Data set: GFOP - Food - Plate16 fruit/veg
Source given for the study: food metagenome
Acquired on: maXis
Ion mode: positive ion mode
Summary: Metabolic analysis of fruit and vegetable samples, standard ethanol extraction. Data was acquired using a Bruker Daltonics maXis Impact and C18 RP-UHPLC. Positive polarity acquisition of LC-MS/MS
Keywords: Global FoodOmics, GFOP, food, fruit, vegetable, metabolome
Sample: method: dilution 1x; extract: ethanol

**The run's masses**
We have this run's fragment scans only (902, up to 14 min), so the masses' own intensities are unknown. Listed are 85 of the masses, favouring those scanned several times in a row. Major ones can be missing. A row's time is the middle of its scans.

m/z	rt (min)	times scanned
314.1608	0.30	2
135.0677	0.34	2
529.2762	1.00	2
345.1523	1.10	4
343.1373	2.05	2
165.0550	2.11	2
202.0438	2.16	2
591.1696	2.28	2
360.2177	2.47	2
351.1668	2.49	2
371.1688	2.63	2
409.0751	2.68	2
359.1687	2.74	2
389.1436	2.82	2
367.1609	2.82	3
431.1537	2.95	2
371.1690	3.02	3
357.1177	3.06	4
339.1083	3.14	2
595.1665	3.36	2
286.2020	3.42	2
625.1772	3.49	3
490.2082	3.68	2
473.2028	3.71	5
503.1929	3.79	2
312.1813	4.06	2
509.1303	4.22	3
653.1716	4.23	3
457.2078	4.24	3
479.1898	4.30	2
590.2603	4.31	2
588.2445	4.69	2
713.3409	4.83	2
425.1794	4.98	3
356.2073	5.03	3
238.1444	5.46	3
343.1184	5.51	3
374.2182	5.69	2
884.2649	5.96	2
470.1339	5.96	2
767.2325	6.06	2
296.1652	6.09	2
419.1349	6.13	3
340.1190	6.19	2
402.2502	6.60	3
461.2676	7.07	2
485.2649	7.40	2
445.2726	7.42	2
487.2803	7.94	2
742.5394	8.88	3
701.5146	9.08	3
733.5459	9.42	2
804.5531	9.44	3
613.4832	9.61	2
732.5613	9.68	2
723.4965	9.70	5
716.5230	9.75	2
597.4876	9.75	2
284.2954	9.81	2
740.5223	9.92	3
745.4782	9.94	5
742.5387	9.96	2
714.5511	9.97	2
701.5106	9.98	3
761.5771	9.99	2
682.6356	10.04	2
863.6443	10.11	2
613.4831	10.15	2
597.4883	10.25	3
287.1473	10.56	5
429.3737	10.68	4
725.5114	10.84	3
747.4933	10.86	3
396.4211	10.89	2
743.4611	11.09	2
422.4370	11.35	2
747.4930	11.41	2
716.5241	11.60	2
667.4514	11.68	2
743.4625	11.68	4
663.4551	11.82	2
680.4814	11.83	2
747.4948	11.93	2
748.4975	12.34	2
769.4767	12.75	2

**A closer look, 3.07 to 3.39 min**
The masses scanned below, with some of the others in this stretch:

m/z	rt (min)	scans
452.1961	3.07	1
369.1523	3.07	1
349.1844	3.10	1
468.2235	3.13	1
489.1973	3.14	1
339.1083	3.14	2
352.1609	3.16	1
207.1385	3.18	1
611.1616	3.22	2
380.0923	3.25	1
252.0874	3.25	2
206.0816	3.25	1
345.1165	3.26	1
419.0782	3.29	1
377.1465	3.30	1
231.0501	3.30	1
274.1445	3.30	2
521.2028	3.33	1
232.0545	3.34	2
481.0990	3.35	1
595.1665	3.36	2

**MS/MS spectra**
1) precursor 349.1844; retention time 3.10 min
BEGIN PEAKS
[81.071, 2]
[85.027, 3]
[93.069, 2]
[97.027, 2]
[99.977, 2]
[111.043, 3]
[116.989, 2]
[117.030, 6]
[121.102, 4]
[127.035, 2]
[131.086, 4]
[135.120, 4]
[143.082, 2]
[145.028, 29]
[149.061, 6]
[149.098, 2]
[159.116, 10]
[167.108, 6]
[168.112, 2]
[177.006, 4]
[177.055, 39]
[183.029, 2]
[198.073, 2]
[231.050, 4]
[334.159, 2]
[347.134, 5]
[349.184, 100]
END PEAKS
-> Low-mass fragments fit 159.116 C12H15+, 131.086 C10H11+.

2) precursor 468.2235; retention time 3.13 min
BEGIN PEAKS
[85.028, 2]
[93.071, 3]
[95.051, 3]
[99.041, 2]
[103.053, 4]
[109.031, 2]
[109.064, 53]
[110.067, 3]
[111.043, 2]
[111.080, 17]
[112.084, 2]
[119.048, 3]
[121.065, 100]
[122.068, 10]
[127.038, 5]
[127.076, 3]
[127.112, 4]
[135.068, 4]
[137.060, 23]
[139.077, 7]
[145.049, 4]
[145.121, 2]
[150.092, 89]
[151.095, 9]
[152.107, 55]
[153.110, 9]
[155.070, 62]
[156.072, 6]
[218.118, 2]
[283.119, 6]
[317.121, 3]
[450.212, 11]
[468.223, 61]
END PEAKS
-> Precursor loses H2O to 450.212. Low-mass fragments fit 155.070 C8H11O3+, 152.107 C9H14NO+, 150.092 C9H12NO+, 137.060 C8H9O2+, 121.065 C8H9O+, 111.080 C7H11O+.

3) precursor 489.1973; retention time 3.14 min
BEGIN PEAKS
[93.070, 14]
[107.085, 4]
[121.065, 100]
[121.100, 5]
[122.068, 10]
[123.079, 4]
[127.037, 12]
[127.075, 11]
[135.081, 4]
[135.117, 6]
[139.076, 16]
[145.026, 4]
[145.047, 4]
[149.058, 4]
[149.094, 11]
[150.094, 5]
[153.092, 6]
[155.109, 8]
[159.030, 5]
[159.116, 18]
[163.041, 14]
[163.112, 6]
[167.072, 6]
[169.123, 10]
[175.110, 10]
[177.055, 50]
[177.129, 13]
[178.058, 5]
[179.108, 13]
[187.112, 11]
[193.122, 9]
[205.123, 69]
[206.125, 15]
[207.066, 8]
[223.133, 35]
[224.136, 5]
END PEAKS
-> Ion C22H33O12+, likely [M+H]+ of C22H32O12; structure open.
Peaks:
- 223.133 = C13H19O3+
- 207.066 = C11H11O4+
- 205.123 = C13H17O2+
- 193.122 = C12H17O2+
- 187.112 = C13H15O+
- 177.055 = C10H9O3+
- 169.123 = C10H17O2+
- 163.112 = C11H15O+
- 159.116 = C12H15+
- 153.092 = C9H13O2+
- 139.076 = C8H11O2+
- 135.117 = C10H15+
- 135.081 = C9H11O+
- 127.075 = C7H11O2+
- 121.065 = C8H9O+
- 93.070 = C7H9+

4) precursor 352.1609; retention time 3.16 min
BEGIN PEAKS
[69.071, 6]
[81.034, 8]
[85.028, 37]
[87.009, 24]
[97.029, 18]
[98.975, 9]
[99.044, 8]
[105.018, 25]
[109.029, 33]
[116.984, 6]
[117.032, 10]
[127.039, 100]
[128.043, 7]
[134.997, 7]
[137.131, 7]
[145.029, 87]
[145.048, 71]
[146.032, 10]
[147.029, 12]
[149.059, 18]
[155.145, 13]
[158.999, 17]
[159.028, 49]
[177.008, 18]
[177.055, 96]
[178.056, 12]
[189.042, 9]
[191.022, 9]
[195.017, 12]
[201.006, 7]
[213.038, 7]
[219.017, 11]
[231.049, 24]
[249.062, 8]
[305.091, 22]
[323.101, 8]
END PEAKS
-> Ion formula probably C14H26NO9+.
Peaks:
- 177.055 = C10H9O3+
- 159.028 = C6H7O5+
- 149.059 = C9H9O2+
- 147.029 = C5H7O5+
- 145.029 = C9H5O2+
- 127.039 = C6H7O3+
- 117.032 = C8H5O+
- 109.029 = C6H5O2+
- 105.018 = C3H5O4+
- 99.044 = C5H7O2+
- 97.029 = C5H5O2+
- 85.028 = C4H5O2+
- 81.034 = C5H5O+

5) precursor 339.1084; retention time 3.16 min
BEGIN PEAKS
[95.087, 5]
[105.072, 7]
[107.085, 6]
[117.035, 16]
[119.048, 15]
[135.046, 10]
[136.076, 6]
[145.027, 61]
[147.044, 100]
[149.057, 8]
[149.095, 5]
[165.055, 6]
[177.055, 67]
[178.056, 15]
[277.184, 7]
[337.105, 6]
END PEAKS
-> Composition C16H19O8+; not identified further. Likely class: Cinnamic acids and derivatives. This scan alone may not settle the call.
Peaks:
- 177.055 = C10H9O3+
- 165.055 = C9H9O3+
- 147.044 = C9H7O2+
- 119.048 = C8H7O+
- 107.085 = C8H11+

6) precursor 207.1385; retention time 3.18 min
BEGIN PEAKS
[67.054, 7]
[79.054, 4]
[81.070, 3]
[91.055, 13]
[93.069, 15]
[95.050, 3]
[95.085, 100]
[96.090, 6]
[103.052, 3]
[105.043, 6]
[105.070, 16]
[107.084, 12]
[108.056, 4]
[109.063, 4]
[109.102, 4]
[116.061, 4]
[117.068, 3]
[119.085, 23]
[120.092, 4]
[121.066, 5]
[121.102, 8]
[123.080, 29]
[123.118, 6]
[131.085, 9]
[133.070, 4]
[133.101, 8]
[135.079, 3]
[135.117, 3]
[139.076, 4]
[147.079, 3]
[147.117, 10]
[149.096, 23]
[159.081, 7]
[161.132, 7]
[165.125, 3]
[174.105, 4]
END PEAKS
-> Composition C13H19O2+; not identified further.
Peaks:
- 161.132 = C12H17+
- 159.081 = C11H11O+
- 149.096 = C10H13O+
- 147.117 = C11H15+
- 133.101 = C10H13+
- 131.085 = C10H11+
- 123.118 = C9H15+
- 123.080 = C8H11O+
- 121.102 = C9H13+
- 119.085 = C9H11+
- 107.084 = C8H11+
- 105.070 = C8H9+
- 95.085 = C7H11+
- 93.069 = C7H9+
- 91.055 = C7H7+
- 67.054 = C5H7+

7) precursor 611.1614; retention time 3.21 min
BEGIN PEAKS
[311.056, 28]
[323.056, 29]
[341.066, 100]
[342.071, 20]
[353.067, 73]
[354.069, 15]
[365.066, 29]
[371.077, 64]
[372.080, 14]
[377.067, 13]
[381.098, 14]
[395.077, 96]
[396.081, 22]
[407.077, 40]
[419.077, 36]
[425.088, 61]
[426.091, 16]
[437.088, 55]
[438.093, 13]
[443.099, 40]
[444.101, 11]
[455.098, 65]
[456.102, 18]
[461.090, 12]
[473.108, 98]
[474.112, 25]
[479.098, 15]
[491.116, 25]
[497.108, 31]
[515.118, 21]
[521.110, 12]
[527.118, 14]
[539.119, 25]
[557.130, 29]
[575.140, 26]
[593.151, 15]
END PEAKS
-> Composition C27H31O16+; not identified further.

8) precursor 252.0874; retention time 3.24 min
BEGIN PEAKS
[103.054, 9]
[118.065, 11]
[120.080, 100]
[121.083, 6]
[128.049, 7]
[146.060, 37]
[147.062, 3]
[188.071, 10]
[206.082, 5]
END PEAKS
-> Composition C12H14NO5+; not identified further.
Peaks:
- 206.082 = C11H12NO3+
- 188.071 = C11H10NO2+
- 146.060 = C9H8NO+
- 128.049 = C9H6N+
- 120.080 = C8H10N+
- 118.065 = C8H8N+
- 103.054 = C8H7+

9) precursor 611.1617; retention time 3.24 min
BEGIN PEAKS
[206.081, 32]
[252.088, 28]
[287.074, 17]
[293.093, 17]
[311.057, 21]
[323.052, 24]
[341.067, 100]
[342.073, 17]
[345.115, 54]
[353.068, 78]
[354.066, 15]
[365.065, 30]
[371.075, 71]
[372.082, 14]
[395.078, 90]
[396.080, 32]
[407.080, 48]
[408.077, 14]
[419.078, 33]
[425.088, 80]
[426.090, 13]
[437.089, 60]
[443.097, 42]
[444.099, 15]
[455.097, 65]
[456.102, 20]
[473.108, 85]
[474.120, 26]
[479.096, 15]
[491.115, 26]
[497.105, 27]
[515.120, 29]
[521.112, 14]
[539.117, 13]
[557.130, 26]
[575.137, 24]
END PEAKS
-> Composition C27H31O16+; not identified further.

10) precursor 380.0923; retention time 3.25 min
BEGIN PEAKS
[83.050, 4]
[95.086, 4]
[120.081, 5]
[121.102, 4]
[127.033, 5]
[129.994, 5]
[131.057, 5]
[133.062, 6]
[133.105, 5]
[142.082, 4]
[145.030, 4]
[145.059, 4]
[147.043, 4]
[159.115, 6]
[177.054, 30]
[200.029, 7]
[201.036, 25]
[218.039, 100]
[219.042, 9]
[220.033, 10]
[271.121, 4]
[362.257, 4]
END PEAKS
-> Precursor loses C6H10O5 to 218.039. Tentative formulas, best first: C16H18N3O6S+ 0.73. The first would be C16H17N3O6S as [M+H]+. Under C16H18N3O6S+: assigned product ions: 218.039 C10H8N3OS+, 201.036 C12H9OS+, 177.054 C10H9O3+, 127.033 C5H7N2S+, 121.102 C9H13+, 120.081 C8H10N+, 95.086 C7H11+.

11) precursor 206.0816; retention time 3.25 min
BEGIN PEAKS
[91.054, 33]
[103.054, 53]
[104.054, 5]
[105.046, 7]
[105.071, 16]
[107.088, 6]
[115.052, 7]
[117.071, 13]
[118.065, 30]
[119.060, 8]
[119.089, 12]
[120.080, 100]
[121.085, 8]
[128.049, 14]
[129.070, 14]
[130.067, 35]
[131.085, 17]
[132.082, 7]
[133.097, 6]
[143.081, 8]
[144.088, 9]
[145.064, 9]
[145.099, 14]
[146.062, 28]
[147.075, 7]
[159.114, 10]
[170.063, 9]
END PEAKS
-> Ion C11H12NO3+, likely [M+H]+ of C11H11NO3; structure open.
Peaks:
- 131.085 = C10H11+
- 129.070 = C10H9+
- 128.049 = C9H6N+
- 120.080 = C8H10N+
- 118.065 = C8H8N+
- 103.054 = C8H7+
- 91.054 = C7H7+

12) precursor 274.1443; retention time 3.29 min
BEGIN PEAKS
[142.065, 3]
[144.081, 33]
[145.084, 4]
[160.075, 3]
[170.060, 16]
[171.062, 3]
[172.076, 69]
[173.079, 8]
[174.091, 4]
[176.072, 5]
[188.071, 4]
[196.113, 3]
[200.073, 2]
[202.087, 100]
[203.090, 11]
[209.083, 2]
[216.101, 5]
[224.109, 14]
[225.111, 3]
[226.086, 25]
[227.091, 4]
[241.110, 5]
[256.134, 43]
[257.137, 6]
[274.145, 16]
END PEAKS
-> Ion C16H20NO3+, likely [M+H]+ of C16H19NO3; structure open. Likely class: Quinolines and derivatives.
Structure candidates, most likely first:
- COc1c(CC2OC2(C)C)c(=O)n(C)c2ccccc12 as [M+H]+ (14%)
- Edulinine, COc1c(CC(O)C(C)(C)O)c(=O)n(C)c2ccccc12 as [M+H-H2O]+ (11%)
- Orijanone, COc1c(CC(=O)C(C)C)c(=O)n(C)c2ccccc12 as [M+H]+ (11%)
- COc1c2c(nc3c(C)cccc13)OC(C(C)(C)O)C2 as [M+H]+ (in silico) (6%)
- none of these (58%)
Peaks:
- 274.145 = C16H20NO3+ (precursor)
- 256.134 = C16H18NO2+
- 226.086 = C14H12NO2+
- 216.101 = C13H14NO2+
- 202.087 = C12H12NO2+
- 188.071 = C11H10NO2+
- 174.091 = C11H12NO+
- 172.076 = C11H10NO+
- 170.060 = C11H8NO+
- 144.081 = C10H10N+

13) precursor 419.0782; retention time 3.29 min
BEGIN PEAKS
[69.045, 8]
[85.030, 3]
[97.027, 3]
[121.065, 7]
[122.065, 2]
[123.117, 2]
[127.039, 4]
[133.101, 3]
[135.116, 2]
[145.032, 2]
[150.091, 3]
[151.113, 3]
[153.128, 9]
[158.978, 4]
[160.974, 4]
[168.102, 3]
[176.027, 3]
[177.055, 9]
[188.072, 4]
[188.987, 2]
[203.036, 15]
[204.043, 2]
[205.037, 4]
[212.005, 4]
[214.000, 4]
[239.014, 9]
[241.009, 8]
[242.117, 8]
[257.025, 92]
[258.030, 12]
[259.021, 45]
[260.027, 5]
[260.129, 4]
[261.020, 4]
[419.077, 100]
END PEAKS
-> Ion formula probably C17H21Cl2N2O6+.
Structure candidates for C17H20Cl2N2O6 [M+H]+, most likely first:
- OCC1OC(OC(Cn2ccnc2)c2cc(Cl)ccc2Cl)C(O)C(O)C1O (in silico) (6%)
- OCC1OC(OC(Cn2ccnc2)c2ccc(Cl)cc2Cl)C(O)C(O)C1O (in silico) (4%)
- OCC1OC(OC(Cn2ccnc2)c2ccc(Cl)c(Cl)c2)C(O)C(O)C1O (in silico) (3%)
- none of these (87%)
Peaks:
- 419.077 = C17H21Cl2N2O6+ (precursor)
- 261.020 = C10H11Cl2N2O2+
- 257.025 = C11H11Cl2N2O+
- 242.117 = C15H16NO2+
- 239.014 = C11H9Cl2N2+
- 177.055 = C10H9O3+
- 153.128 = C10H17O+
- 121.065 = C8H9O+
- 69.045 = C3H5N2+

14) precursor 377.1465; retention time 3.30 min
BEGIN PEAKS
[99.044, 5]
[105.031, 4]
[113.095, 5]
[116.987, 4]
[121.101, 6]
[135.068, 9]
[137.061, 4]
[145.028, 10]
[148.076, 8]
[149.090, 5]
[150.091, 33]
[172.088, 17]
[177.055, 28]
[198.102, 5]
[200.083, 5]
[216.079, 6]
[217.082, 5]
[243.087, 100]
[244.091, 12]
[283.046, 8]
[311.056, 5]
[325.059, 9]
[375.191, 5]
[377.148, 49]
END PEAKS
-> Likely Riboflavin, Cc1cc2nc3c(=O)[nH]c(=O)nc-3n(CC(O)C(O)C(O)CO)c2cc1C (C17H20N4O6, [M+H]+). Likely class: Pteridines and derivatives.
Structure candidates for C17H20N4O6 [M+H]+, most likely first:
- Riboflavin, Cc1cc2nc3c(=O)[nH]c(=O)nc-3n(CC(O)C(O)C(O)CO)c2cc1C (84%)
- Cc1cc2nc(-c3nnco3)c(=O)n(CC(O)C(O)C(O)CO)c2cc1C (4%)
- Cc1cc2nc3[nH]c(=O)n(CC(O)C(O)C(O)CO)c(=O)c3nc2cc1C (3%)
- none of these (9%)
Peaks:
- 377.148 = C17H21N4O6+ (precursor)
- 243.087 = C12H11N4O2+ from *n1c2nc(=O)[nH]c(=O)c-2nc2cc(C)c(C)cc21
- 217.082 = C8H13N2O5+
- 198.102 = C12H12N3+
- 177.055 = C10H9O3+
- 172.088 = C12H12O+•
- 150.091 = C9H12NO+
- 148.076 = C9H10NO+
- 145.028 = C9H5O2+
- 121.101 = C9H13+
- 113.095 = C7H13O+
- 99.044 = C5H7O2+

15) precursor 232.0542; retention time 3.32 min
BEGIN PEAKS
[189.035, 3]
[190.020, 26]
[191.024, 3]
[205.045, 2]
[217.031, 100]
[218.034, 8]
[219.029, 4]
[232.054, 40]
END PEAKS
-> Ion C11H10N3OS+, likely [M+H]+ of C11H9N3OS; structure open.
Structure candidates for C11H9N3OS [M+H]+, most likely first:
- COc1cccc2nc(-c3cscn3)[nH]c12 (in silico) (12%)
- none of these (88%)
Peaks:
- 232.054 = C11H10N3OS+ (precursor)
- 217.031 = C10H7N3OS+•
- 190.020 = C9H6N2OS+•

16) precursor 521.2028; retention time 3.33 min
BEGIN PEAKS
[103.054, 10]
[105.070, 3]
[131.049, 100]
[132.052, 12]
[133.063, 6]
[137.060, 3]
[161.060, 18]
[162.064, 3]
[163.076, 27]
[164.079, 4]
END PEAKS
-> Composition C26H33O11+; not identified further.
Peaks:
- 163.076 = C10H11O2+
- 161.060 = C10H9O2+
- 131.049 = C9H7O+
- 103.054 = C8H7+

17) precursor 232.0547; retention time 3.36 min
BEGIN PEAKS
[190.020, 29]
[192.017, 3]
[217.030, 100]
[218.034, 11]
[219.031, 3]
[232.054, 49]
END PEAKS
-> Ion C11H10N3OS+, likely [M+H]+ of C11H9N3OS; structure open.
Structure candidates for C11H9N3OS [M+H]+, most likely first:
- COc1cccc2nc(-c3cscn3)[nH]c12 (in silico) (12%)
- none of these (88%)
Peaks:
- 232.054 = C11H10N3OS+ (precursor)
- 217.030 = C10H7N3OS+•
- 190.020 = C9H6N2OS+•

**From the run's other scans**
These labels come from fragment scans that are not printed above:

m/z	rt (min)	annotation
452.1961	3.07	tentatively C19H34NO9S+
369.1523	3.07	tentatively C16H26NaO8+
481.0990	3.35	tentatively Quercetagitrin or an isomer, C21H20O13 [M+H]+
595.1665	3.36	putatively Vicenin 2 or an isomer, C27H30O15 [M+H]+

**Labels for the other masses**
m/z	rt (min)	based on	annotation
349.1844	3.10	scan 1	unassigned
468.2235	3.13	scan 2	unassigned
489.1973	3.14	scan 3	probably C22H32O12 [M+H]+
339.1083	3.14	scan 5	probably C16H19O8+
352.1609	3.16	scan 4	tentatively C14H26NO9+
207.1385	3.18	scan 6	C13H19O2+
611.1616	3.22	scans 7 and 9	probably C27H31O16+
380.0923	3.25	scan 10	unassigned
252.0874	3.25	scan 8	C12H14NO5+
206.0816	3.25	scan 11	probably C11H11NO3 [M+H]+
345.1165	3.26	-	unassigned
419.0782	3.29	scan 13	tentatively C17H21Cl2N2O6+
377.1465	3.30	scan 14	likely Riboflavin, C17H20N4O6 [M+H]+
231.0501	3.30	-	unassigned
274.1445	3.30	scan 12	probably C16H19NO3 [M+H]+
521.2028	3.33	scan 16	C26H33O11+
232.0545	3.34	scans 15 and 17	probably C11H9N3OS [M+H]+